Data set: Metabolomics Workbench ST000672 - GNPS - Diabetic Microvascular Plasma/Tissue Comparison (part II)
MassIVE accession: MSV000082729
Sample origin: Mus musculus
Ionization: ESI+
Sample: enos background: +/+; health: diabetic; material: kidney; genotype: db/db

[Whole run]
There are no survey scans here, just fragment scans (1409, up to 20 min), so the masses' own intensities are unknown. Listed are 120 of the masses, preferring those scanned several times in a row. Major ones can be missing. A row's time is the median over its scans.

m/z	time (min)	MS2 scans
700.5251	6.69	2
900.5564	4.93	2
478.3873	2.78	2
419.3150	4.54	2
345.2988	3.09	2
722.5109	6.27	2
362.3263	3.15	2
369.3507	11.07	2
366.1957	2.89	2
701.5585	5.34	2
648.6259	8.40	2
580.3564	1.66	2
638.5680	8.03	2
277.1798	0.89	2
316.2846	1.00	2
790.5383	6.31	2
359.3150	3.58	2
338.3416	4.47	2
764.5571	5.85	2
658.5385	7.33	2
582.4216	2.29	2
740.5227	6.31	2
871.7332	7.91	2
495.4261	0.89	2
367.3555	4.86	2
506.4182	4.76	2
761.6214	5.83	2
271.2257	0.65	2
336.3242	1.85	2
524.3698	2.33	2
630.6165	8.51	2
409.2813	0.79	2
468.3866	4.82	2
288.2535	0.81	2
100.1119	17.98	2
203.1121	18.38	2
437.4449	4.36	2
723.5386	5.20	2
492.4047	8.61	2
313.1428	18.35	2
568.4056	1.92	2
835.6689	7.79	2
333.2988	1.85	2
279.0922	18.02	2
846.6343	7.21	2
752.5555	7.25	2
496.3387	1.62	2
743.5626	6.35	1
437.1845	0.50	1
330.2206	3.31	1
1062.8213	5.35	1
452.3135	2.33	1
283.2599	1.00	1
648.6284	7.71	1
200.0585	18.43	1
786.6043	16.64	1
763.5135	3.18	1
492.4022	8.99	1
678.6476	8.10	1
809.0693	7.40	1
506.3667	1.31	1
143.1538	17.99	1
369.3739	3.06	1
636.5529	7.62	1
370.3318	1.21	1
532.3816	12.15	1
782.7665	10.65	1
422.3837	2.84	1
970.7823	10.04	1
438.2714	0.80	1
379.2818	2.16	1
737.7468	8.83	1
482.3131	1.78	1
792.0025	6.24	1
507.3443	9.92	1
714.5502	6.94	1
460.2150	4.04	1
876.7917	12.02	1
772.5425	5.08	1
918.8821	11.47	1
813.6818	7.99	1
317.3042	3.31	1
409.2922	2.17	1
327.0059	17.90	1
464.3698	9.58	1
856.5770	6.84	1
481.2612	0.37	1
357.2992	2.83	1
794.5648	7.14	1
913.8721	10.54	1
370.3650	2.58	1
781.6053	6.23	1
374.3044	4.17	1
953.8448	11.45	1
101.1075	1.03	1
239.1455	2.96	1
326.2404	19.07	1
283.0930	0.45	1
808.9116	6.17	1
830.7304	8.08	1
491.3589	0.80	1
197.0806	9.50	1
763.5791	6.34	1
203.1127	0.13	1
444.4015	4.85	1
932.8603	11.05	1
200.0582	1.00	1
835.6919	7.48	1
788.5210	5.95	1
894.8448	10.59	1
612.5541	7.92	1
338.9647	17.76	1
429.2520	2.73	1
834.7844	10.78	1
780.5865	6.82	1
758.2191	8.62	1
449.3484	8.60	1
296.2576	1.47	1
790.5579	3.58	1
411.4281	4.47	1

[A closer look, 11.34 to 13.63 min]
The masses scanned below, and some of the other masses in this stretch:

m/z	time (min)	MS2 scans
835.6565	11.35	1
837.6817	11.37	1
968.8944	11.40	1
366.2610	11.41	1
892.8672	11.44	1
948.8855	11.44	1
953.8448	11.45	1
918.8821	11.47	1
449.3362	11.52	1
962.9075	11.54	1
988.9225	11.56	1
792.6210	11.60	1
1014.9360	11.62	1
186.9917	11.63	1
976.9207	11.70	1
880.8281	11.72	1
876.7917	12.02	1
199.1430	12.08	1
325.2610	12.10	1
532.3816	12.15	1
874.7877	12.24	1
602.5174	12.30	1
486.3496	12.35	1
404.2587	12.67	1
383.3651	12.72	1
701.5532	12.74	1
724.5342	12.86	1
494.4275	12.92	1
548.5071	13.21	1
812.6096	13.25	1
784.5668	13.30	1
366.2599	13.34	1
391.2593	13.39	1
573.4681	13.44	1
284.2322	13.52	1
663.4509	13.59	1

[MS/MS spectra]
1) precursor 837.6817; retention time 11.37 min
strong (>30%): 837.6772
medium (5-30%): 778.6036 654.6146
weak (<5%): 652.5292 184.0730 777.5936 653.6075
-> Probably SM 42:1;O2, C47H95N2O6P, as [M+Na]+.
Peak formulas, by exact mass:
778.6036 C44H86NNaO6P+ loss of C3H9N
837.6772 C47H95N2NaO6P+ precursor

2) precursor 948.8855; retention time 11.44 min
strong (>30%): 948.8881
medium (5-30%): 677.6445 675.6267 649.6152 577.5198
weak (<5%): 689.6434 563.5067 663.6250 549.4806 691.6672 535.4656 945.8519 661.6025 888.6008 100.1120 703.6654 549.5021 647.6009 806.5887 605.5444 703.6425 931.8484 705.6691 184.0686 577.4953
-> Best ion formula, uncertain: C60H118NO6+.
Peak formulas, by exact mass:
563.5067 C36H67O4+
577.5198 C37H69O4+
647.6009 C42H79O4+
649.6152 C42H81O4+
661.6025 C42H79NO4+•
663.6250 C43H83O4+
675.6267 C44H83O4+
677.6445 C44H85O4+
689.6434 C45H85O4+
948.8881 C60H118NO6+ precursor

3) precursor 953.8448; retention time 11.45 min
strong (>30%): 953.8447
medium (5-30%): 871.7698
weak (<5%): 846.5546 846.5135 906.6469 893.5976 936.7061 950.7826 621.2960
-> Best ion formula, uncertain: C60H114NaO6+.

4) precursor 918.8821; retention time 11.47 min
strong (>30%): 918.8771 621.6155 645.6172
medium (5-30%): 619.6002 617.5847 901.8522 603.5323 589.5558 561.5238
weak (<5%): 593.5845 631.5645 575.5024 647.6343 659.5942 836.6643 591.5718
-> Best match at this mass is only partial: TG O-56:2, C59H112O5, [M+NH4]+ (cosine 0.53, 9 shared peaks). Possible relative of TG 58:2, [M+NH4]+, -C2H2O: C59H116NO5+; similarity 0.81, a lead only.

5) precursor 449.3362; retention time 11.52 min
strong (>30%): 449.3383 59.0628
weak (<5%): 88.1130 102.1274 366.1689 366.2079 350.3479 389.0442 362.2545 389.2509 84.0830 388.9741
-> Low-mass fragments fit 102.1274 C6H16N+, 88.1130 C5H14N+.

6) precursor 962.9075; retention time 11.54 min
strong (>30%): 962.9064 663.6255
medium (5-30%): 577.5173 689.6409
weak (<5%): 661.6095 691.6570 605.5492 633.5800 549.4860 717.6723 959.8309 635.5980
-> triacylglycerol; TG 58:1; C61H116O6; [M+NH4]+.
Peak formulas, by exact mass:
549.4860 C35H65O4+
577.5173 C37H69O4+
605.5492 C39H73O4+
633.5800 C41H77O4+
661.6095 C43H81O4+
663.6255 C43H83O4+
689.6409 C45H85O4+
691.6570 C45H87O4+
962.9064 C61H120NO6+ precursor

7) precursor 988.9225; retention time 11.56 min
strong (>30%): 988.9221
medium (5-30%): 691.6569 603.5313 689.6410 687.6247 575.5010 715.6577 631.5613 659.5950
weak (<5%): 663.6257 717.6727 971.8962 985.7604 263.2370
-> triacylglycerol; TG 60:2; C63H118O6; [M+NH4]+.
Peak formulas, by exact mass:
575.5010 C37H67O4+
603.5313 C39H71O4+
659.5950 C43H79O4+
663.6257 C43H83O4+
687.6247 C45H83O4+
689.6410 C45H85O4+
691.6569 C45H87O4+
715.6577 C47H87O4+
717.6727 C47H89O4+
971.8962 C63H119O6+ loss of NH3
988.9221 C63H122NO6+ precursor

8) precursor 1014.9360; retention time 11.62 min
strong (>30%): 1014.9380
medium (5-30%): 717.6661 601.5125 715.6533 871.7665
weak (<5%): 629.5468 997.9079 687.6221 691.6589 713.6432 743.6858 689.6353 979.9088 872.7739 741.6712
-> Ion formula C65H124NO6+; adduct and structure open.

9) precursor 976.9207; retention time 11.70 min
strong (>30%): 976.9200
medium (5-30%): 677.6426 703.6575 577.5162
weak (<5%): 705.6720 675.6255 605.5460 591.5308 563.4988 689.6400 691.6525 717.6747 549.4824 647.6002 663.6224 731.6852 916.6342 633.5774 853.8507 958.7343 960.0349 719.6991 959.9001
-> Level 3: TG 59:1 | C62H118O6 | [M+NH4]+. Only the total of carbons and double bonds is known.
Peak formulas, by exact mass:
577.5162 C37H69O4+
591.5308 C38H71O4+
647.6002 C42H79O4+
675.6255 C44H83O4+
677.6426 C44H85O4+
689.6400 C45H85O4+
703.6575 C46H87O4+
705.6720 C46H89O4+
717.6747 C47H89O4+
976.9200 C62H122NO6+ precursor

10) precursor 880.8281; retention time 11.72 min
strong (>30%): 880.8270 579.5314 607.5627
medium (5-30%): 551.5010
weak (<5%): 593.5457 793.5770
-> [M+NH4]+ of TG 52:0, C55H106O6 (rule-based lipid annotation).
Peak formulas, by exact mass:
551.5010 C35H67O4+
579.5314 C37H71O4+
607.5627 C39H75O4+
880.8270 C55H110NO6+ precursor

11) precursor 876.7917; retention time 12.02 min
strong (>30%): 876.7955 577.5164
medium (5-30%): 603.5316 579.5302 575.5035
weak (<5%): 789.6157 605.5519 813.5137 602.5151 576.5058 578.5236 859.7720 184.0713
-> Likely formula C55H102O6 ([M+NH4]+, ion C55H106NO6+). Class: Glycerolipids.
Peak formulas, by exact mass:
575.5035 C37H67O4+
577.5164 C37H69O4+
603.5316 C39H71O4+
605.5519 C39H73O4+
876.7955 C55H106NO6+ precursor

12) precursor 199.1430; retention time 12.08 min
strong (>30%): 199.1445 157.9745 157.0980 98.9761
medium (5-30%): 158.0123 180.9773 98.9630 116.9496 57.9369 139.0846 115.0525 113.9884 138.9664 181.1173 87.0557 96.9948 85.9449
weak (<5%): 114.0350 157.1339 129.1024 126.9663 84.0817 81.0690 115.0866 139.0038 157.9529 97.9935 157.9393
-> Low-mass fragments fit 157.1339 C8H17N2O+, 115.0866 C5H11N2O+, 87.0557 C3H7N2O+.

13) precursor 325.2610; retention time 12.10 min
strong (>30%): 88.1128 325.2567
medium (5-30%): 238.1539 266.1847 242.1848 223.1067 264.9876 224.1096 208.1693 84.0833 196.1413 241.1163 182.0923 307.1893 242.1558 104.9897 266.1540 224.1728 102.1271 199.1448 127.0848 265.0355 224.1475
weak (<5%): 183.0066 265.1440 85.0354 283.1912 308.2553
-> Low-mass fragments fit 102.1271 C6H16N+, 88.1128 C5H14N+.

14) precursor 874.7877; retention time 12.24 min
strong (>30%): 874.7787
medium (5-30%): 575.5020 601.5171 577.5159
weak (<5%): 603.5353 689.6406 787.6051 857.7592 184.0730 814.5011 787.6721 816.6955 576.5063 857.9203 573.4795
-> Level 3: TG 52:3 | C55H100O6 | [M+NH4]+.
Peak formulas, by exact mass:
575.5020 C37H67O4+
577.5159 C37H69O4+
601.5171 C39H69O4+
603.5353 C39H71O4+
689.6406 C45H85O4+ loss of C10H19NO2
857.7592 C55H101O6+ loss of NH3
874.7787 C55H104NO6+ precursor

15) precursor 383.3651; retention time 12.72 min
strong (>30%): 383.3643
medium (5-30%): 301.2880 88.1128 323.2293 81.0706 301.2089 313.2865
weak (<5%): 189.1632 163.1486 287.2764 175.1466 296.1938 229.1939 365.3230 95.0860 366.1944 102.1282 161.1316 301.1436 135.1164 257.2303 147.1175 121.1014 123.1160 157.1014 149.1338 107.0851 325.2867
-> Low-mass fragments fit 163.1486 C12H19+, 157.1014 C12H13+, 147.1175 C11H15+, 135.1164 C10H15+, 121.1014 C9H13+, 107.0851 C8H11+, 102.1282 C6H16N+, 95.0860 C7H11+, 88.1128 C5H14N+, 81.0706 C6H9+.

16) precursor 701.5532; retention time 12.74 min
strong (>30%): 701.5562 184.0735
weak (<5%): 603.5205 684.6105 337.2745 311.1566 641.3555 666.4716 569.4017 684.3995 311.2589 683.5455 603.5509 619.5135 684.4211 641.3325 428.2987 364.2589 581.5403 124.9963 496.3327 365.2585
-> Level 3: SM 34:2;O2 | C39H77N2O6P | [M+H]+.
Peak formulas, by exact mass:
184.0735 C5H15NO4P+
311.2589 C19H35O3+
603.5205 C34H72N2O4P+ loss of C5H6O2
603.5509 C36H76O4P+ loss of C3H2N2O2
683.5455 C39H76N2O5P+ loss of H2O
701.5562 C39H78N2O6P+ precursor

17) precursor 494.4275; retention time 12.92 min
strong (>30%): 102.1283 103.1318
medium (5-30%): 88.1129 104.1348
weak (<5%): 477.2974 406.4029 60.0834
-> Low-mass fragments fit 102.1283 C6H16N+, 88.1129 C5H14N+.

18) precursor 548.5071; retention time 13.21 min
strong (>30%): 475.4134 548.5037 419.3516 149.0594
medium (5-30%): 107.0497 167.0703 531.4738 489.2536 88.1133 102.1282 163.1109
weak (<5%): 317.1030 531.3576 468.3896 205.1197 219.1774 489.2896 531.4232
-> Low-mass fragments fit 107.0497 C7H7O+, 102.1282 C6H16N+.

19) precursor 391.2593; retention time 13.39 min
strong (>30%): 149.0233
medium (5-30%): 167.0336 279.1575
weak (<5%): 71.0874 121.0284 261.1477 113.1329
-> Tentative formulas, best first: C22H35N2O4+, score 0.24.

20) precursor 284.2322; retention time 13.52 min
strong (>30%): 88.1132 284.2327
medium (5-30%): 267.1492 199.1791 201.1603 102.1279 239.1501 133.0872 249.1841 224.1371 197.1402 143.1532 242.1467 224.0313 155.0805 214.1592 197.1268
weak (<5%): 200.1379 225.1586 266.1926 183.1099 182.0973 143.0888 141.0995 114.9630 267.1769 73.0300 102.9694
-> Low-mass fragments fit 143.1532 C8H19N2+, 102.1279 C6H16N+.

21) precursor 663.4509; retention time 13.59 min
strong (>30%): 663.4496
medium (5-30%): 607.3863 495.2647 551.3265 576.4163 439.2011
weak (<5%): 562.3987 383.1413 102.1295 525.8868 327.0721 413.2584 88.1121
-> Ion formula C42H64O4P+; adduct and structure open. Class: Organic phosphoric acids and derivatives. This scan alone may not settle the call.
Peak formulas, by exact mass:
383.1413 C22H24O4P+
439.2011 C26H32O4P+
495.2647 C30H40O4P+ loss of C12H24
551.3265 C34H48O4P+ loss of C8H16
663.4496 C42H64O4P+ precursor

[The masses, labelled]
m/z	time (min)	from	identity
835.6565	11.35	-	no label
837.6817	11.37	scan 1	likely SM 42:1;O2, C47H95N2O6P [M+Na]+
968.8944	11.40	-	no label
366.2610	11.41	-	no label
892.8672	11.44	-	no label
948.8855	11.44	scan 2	tentatively C60H118NO6+
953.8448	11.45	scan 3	tentatively C60H114NaO6+
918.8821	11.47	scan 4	no label
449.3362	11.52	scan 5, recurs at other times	no label (perhaps background, or a peak's tail)
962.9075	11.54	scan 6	TG 58:1, C61H116O6 [M+NH4]+
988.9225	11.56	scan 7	TG 60:2, C63H118O6 [M+NH4]+
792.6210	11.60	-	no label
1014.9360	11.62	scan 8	probably C65H124NO6+
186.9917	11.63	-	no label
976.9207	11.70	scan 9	TG 59:1, C62H118O6 [M+NH4]+
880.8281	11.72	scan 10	TG 52:0, C55H106O6 [M+NH4]+
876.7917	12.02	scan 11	probably C55H102O6 [M+NH4]+
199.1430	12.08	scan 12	no label
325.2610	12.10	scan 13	no label
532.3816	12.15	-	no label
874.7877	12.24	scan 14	TG 52:3, C55H100O6 [M+NH4]+
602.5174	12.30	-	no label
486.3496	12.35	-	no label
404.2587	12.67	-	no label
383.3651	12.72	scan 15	no label
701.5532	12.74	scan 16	SM 34:2;O2, C39H77N2O6P [M+H]+
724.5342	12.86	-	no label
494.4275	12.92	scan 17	no label
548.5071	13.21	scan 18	no label
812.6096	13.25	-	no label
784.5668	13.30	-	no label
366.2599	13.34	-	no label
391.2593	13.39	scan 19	no label
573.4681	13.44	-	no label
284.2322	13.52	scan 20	no label
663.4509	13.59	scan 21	probably C42H64O4P+